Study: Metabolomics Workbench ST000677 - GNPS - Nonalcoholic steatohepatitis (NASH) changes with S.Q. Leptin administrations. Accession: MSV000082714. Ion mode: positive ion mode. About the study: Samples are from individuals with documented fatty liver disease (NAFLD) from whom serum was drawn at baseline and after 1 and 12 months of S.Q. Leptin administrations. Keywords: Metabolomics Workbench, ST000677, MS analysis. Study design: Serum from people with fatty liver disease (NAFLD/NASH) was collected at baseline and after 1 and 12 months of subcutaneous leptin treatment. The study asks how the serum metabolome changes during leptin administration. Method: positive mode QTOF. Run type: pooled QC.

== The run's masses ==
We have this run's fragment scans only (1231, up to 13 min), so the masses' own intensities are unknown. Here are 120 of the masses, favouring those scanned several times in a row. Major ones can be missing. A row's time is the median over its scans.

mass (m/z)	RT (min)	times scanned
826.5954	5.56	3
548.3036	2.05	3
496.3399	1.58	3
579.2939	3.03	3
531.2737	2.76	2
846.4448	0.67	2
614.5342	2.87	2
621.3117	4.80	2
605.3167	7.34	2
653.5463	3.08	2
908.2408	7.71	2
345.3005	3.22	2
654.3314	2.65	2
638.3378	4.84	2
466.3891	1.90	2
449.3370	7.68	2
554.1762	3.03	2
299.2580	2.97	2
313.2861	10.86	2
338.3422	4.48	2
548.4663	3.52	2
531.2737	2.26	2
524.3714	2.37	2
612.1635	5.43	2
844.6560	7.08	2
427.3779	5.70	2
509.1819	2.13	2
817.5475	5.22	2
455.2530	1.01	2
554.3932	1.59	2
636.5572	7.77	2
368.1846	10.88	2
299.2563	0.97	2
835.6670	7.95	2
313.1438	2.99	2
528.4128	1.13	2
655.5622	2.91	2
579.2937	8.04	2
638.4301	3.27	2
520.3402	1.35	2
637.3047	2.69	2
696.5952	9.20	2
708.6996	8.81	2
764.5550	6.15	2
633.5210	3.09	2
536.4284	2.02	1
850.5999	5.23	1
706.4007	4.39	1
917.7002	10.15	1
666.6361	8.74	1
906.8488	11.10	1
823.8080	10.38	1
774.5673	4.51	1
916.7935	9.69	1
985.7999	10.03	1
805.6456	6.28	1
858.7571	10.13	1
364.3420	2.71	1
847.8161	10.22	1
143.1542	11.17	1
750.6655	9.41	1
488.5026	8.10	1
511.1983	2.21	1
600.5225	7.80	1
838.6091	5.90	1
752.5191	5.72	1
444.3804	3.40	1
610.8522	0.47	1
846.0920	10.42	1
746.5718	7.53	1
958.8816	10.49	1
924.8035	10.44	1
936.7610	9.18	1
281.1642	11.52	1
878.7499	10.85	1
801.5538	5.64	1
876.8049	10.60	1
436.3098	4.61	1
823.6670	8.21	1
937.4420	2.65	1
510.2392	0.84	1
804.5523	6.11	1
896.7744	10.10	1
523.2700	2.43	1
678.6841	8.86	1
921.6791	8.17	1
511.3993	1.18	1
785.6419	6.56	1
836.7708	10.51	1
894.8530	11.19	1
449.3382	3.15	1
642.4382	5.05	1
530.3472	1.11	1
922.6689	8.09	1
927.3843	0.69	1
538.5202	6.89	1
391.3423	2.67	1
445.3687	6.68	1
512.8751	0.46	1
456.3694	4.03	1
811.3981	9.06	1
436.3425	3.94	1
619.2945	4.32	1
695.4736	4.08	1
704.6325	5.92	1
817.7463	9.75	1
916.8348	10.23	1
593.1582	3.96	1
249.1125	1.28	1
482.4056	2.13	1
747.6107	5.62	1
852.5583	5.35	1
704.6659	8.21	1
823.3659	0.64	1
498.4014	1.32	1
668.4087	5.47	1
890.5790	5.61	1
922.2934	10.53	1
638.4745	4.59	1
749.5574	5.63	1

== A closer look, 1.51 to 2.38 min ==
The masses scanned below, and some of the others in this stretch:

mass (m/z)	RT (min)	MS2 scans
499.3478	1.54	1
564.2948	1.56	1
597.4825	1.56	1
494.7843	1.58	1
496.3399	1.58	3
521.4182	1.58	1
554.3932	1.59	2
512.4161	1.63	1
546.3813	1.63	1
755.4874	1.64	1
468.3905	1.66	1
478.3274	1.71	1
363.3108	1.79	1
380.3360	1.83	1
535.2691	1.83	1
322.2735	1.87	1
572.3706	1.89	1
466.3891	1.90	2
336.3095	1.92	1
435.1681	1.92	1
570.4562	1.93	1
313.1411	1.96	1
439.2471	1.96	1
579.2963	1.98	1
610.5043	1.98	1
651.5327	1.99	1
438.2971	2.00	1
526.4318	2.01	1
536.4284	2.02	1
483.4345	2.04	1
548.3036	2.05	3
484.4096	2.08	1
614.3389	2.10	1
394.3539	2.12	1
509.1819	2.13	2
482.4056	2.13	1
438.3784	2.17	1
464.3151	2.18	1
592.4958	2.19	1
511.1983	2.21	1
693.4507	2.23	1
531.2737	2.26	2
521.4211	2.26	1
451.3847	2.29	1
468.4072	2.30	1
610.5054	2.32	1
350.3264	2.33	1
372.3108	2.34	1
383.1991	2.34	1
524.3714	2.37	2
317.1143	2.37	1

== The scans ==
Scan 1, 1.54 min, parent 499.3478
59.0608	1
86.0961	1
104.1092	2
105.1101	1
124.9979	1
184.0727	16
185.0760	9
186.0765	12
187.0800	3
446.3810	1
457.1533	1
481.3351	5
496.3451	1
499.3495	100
Losses from the precursor: H2O to 481.3351. Fragments with one fitting formula: 86.0961 C5H12N+. Formula: undetermined. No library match.

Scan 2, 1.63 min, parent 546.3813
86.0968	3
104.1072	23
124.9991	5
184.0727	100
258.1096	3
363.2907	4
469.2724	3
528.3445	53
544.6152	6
Fragments with one fitting formula: 104.1072 C5H14NO+. Commonly read as 104.1072 (choline), though other structures fit. Tentative formulas, best first: C32H52NO6+ 0.32. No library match.

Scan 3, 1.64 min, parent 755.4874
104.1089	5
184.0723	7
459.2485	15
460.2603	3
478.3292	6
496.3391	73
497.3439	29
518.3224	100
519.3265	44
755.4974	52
Tentative formulas, best first: C41H72O10P+ 0.23. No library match.

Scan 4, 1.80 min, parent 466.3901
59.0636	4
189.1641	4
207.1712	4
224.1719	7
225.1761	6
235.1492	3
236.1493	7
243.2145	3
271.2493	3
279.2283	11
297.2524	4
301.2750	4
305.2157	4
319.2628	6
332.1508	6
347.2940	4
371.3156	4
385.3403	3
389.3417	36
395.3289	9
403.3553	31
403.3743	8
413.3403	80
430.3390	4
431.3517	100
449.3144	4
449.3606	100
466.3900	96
Ion formula probably C28H52NO4+.
Peak formulas, by exact mass: m/z 189.1641 C14H21+; m/z 301.2750 C18H37O3+; m/z 319.2628 C21H35O2+; m/z 347.2940 C23H39O2+; m/z 371.3156 C22H43O4+; m/z 389.3417 C26H45O2+; m/z 395.3289 C28H43O+; m/z 403.3553 C27H47O2+; m/z 413.3403 C28H45O2+; m/z 431.3517 C28H47O3+; m/z 449.3606 C28H49O4+; m/z 466.3900 C28H52NO4+ (precursor)

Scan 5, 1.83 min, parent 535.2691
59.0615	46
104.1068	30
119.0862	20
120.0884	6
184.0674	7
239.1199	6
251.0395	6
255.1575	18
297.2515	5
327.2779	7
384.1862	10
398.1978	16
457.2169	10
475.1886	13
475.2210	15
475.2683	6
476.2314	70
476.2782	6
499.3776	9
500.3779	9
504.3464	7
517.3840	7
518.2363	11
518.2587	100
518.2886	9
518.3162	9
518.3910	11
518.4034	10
Fragments with one fitting formula: 119.0862 C9H11+, 104.1068 C5H14NO+. Commonly read as 104.1068 (choline), though other structures fit. Formula: undetermined. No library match.

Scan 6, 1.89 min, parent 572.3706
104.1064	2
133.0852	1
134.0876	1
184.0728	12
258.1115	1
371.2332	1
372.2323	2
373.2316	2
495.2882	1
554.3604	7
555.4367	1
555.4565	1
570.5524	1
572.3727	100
LPC 22:4, C30H54NO7P, [M+H]+; lysophosphatidylcholine by its class-specific fragments. Double-bond position and branching are not determined.
Peak formulas, by exact mass: m/z 104.1064 C5H14NO+; m/z 184.0728 C5H15NO4P+; m/z 371.2332 C20H36O4P+; m/z 495.2882 C27H44O6P+; m/z 554.3604 C30H53NO6P+; m/z 572.3727 C30H55NO7P+ (precursor)

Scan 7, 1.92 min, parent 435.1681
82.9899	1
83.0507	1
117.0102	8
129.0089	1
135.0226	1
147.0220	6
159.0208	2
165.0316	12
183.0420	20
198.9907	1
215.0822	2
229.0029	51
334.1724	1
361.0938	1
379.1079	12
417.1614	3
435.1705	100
C19H33O7P2+; most likely C19H32O7P2 as [M+H]+. No structure assigned. Class: Benzene and substituted derivatives.
Peak formulas, by exact mass: m/z 159.0208 C6H8O3P+; m/z 165.0316 C5H10O4P+; m/z 379.1079 C15H25O7P2+; m/z 417.1614 C19H31O6P2+; m/z 435.1705 C19H33O7P2+ (precursor)
Possible structures for C19H32O7P2 [M+H]+ (probability): CC(C)(C)c1ccc(OP2OCC(CO)(COP(O)O)CO2)c(C(C)(C)C)c1 (in silico): 20%; not listed: 80%

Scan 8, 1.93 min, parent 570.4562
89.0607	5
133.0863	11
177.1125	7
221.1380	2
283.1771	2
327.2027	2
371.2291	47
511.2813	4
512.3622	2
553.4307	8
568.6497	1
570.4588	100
C29H64NO9+; most likely C29H60O9 as [M+NH4]+. No structure assigned. Class: Organooxygen compounds.
Peak formulas, by exact mass: m/z 89.0607 C4H9O2+; m/z 133.0863 C6H13O3+; m/z 177.1125 C8H17O4+; m/z 327.2027 C14H31O8+; m/z 371.2291 C16H35O9+; m/z 553.4307 C29H61O9+; m/z 570.4588 C29H64NO9+ (precursor)
Possible structures for C29H60O9 [M+NH4]+ (probability): CCCCCCCCCCCC(C)OCCOCCOCCOCCOCCOCCOCCOCCO: 23%; CCCCCCCCCCCCCOCCOCCOCCOCCOCCOCCOCCOCCO: 6%; CCCCCCC(CCCCCC)OCCOCCOCCOCCOCCOCCOCCOCCO (in silico): 3%; not listed: 68%

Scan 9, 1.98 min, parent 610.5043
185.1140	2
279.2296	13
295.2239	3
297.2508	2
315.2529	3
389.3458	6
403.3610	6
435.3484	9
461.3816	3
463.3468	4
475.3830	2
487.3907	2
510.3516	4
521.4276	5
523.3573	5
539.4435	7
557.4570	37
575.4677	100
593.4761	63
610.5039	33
C36H68NO6+; most likely C36H64O6 as [M+NH4]+. No structure assigned.
Peak formulas, by exact mass: m/z 279.2296 C18H31O2+; m/z 435.3484 C27H47O4+; m/z 539.4435 C36H59O3+; m/z 557.4570 C36H61O4+; m/z 575.4677 C36H63O5+; m/z 593.4761 C36H65O6+; m/z 610.5039 C36H68NO6+ (precursor)

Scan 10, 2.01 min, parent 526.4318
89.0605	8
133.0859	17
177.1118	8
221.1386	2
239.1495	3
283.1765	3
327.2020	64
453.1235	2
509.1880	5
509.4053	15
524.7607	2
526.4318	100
C27H60NO8+; most likely C27H56O8 as [M+NH4]+. No structure assigned. Class: Organooxygen compounds.
Peak formulas, by exact mass: m/z 283.1765 C12H27O7+; m/z 327.2020 C14H31O8+; m/z 509.4053 C27H57O8+; m/z 526.4318 C27H60NO8+ (precursor)

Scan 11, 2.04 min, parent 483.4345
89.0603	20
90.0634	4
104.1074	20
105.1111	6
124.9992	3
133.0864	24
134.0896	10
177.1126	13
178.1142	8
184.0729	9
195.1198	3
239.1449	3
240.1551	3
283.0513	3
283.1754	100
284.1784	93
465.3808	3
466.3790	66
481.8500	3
Fragments with one fitting formula: 133.0864 C6H13O3+, 104.1074 C5H14NO+, 89.0603 C4H9O2+. Commonly read as 133.0864 (polyethylene glycol unit), 104.1074 (choline), 89.0603 (polyethylene glycol unit), though other structures fit. Formula: undetermined. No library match.

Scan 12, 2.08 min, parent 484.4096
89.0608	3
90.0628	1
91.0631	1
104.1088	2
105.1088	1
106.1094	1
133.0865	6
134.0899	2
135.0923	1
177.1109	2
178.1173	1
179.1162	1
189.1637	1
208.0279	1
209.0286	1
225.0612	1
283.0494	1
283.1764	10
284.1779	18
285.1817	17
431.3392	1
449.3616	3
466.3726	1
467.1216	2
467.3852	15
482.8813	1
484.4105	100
Fragments with one fitting formula: 133.0865 C6H13O3+, 89.0608 C4H9O2+. Commonly read as 133.0865 (polyethylene glycol unit), 89.0608 (polyethylene glycol unit), though other structures fit. Formula: undetermined. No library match.

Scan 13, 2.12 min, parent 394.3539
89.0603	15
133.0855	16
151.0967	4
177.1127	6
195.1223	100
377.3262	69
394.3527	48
C21H48NO5+; most likely C21H44O5 as [M+NH4]+. No structure assigned. Class: Organooxygen compounds.
Peak formulas, by exact mass: m/z 195.1223 C8H19O5+; m/z 377.3262 C21H45O5+; m/z 394.3527 C21H48NO5+ (precursor)
Possible structures for C21H44O5 [M+NH4]+ (probability): 2-[2-[2-(2-tridecoxyethoxy)ethoxy]ethoxy]ethanol, CCCCCCCCCCCCCOCCOCCOCCOCCO: 26%; 2-[2-[2-[2-(11-methyldodecoxy)ethoxy]ethoxy]ethoxy]ethanol, CC(C)CCCCCCCCCCOCCOCCOCCOCCO: 3%; not listed: 71%

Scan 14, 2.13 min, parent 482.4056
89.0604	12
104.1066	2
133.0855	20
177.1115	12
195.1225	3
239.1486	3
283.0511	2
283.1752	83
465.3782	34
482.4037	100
C25H56NO7+; most likely C25H52O7 as [M+NH4]+. No structure assigned. Class: Organooxygen compounds.
Peak formulas, by exact mass: m/z 239.1486 C10H23O6+; m/z 283.1752 C12H27O7+; m/z 465.3782 C25H53O7+; m/z 482.4037 C25H56NO7+ (precursor)
Possible structures for C25H52O7 [M+NH4]+ (probability): CCCCCCCCCCCCCOCCOCCOCCOCCOCCOCCO: 22%; CCCCCCCCCCCC(C)OCCOCCOCCOCCOCCOCCO (in silico): 10%; not listed: 68%

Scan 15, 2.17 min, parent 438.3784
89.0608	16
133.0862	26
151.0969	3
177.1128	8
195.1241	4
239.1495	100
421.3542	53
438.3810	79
C23H52NO6+; most likely C23H48O6 as [M+NH4]+. No structure assigned. Class: Organooxygen compounds.
Peak formulas, by exact mass: m/z 239.1495 C10H23O6+; m/z 421.3542 C23H49O6+; m/z 438.3810 C23H52NO6+ (precursor)
Possible structures for C23H48O6 [M+NH4]+ (probability): 2-[2-[2-[2-(2-tridecoxyethoxy)ethoxy]ethoxy]ethoxy]ethanol, CCCCCCCCCCCCCOCCOCCOCCOCCOCCO: 20%; CCCCCCCCCCCC(C)OCCOCCOCCOCCOCCO (in silico): 8%; CC(C)CC(C)CCCC(C)CCOCCOCCOCCOCCOCCO: 3%; not listed: 69%

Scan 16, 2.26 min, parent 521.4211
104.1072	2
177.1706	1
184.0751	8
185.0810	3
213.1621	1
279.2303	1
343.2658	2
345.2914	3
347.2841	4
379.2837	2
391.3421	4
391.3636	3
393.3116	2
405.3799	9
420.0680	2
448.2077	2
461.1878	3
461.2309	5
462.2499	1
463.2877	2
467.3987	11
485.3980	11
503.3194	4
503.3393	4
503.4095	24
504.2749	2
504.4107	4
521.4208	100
Losses from the precursor: H2O to 503.4095, 2 H2O to 485.3980. Fragments with one fitting formula: 104.1072 C5H14NO+. Formula: undetermined. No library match.

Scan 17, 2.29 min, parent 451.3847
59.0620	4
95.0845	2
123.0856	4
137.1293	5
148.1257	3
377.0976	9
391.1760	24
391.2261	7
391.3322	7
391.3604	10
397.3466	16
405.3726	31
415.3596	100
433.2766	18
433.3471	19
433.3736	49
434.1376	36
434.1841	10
Losses from the precursor: H2O to 433.3736, C2H4O2 to 391.3604. Formula: undetermined. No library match.

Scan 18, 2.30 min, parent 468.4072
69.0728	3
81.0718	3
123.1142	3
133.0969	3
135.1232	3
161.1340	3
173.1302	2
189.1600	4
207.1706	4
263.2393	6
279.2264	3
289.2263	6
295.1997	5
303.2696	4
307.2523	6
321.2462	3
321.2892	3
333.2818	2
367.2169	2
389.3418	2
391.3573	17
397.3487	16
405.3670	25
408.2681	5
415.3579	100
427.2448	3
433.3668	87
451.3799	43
Losses from the precursor: NH3 to 451.3799, H2O + NH3 to 433.3668. Tentative formulas, best first: C28H54NO4+ 0.84. Under C28H54NO4+: assigned ions: 451.3799 C28H51O4+, 433.3668 C28H49O3+, 415.3579 C28H47O2+, 397.3487 C28H45O+, 391.3573 C26H47O2+. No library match.

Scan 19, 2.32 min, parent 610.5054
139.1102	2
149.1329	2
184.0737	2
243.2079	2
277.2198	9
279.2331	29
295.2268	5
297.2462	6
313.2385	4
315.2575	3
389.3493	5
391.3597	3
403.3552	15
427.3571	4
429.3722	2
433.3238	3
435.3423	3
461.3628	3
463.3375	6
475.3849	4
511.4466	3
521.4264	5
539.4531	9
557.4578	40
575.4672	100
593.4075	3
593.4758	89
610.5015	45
C36H68NO6+; most likely C36H64O6 as [M+NH4]+. No structure assigned.
Peak formulas, by exact mass: m/z 279.2331 C18H31O2+; m/z 295.2268 C18H31O3+; m/z 403.3552 C27H47O2+; m/z 557.4578 C36H61O4+; m/z 575.4672 C36H63O5+; m/z 593.4758 C36H65O6+; m/z 610.5015 C36H68NO6+ (precursor)

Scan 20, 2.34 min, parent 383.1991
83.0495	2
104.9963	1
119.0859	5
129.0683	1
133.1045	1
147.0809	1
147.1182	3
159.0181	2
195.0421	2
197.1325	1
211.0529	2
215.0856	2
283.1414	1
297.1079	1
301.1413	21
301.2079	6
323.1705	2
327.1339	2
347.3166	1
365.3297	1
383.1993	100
Losses from the precursor: C4H8 to 327.1339. Fragments with one fitting formula: 119.0859 C9H11+, 83.0495 C5H7O+. Formula: undetermined. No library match.

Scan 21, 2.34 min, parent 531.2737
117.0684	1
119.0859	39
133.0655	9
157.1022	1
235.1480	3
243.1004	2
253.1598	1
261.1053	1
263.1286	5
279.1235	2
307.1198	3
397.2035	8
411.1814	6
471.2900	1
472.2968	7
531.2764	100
Ion formula probably C33H39O6+. This ion alone may not settle the call.
Peak formulas, by exact mass: m/z 119.0859 C9H11+; m/z 133.0655 C9H9O+; m/z 235.1480 C18H19+; m/z 243.1004 C15H15O3+; m/z 263.1286 C15H19O4+; m/z 279.1235 C15H19O5+; m/z 397.2035 C24H29O5+; m/z 411.1814 C24H27O6+; m/z 531.2764 C33H39O6+ (precursor)

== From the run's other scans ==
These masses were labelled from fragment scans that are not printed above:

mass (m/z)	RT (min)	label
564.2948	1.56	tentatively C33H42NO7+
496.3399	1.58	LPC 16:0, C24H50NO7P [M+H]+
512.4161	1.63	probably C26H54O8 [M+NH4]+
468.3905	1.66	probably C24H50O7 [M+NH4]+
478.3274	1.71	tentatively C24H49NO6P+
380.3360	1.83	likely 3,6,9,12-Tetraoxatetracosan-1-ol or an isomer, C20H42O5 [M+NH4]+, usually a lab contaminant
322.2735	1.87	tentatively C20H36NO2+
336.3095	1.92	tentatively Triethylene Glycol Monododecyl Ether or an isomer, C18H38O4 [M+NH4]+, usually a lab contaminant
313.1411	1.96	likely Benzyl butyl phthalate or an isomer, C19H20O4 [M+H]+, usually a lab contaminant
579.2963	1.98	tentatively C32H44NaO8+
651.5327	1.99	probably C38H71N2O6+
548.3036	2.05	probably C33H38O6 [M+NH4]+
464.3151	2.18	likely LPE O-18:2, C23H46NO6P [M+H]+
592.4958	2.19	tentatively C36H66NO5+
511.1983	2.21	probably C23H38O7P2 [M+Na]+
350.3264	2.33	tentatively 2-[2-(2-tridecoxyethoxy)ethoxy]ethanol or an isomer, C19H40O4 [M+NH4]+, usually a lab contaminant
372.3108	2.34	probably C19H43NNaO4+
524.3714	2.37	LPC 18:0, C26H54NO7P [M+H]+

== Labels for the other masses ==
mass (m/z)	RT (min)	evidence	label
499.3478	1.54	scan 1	unknown
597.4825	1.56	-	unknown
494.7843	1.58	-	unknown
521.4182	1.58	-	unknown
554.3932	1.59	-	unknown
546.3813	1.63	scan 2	unknown
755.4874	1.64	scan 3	unknown
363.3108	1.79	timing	probably [M+H]+ of the molecule that gives 380.3360 (likely 3,6,9,12-Tetraoxatetracosan-1-ol or an isomer), usually a lab contaminant
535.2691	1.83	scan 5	unknown
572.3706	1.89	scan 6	LPC 22:4, C30H54NO7P [M+H]+
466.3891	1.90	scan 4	tentatively C28H52NO4+
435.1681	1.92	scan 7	probably C19H32O7P2 [M+H]+
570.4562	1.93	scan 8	probably C29H60O9 [M+NH4]+, in a PEG-type series, so probably a contaminant
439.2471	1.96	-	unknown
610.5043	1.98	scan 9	probably C36H64O6 [M+NH4]+
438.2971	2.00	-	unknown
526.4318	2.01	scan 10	probably C27H56O8 [M+NH4]+, in a PEG-type series, so probably a contaminant
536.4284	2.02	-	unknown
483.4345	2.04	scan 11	unknown
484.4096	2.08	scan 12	unknown
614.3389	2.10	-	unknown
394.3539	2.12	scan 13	probably C21H44O5 [M+NH4]+, in a PEG-type series, so probably a contaminant
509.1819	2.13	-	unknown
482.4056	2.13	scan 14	probably C25H52O7 [M+NH4]+, in a PEG-type series, so probably a contaminant
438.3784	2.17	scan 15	probably C23H48O6 [M+NH4]+, in a PEG-type series, so probably a contaminant
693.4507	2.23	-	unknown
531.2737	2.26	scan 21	tentatively C33H39O6+
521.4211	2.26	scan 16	unknown
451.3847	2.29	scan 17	unknown
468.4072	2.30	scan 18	unknown
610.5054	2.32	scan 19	probably C36H64O6 [M+NH4]+
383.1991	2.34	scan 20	unknown
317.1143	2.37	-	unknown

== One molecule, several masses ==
- At 1.83 min, 2 masses probably come from one molecule, likely 3,6,9,12-Tetraoxatetracosan-1-ol or an isomer (C20H42O5), usually a lab contaminant: 380.3360 [M+NH4]+ and 363.3108 [M+H]+.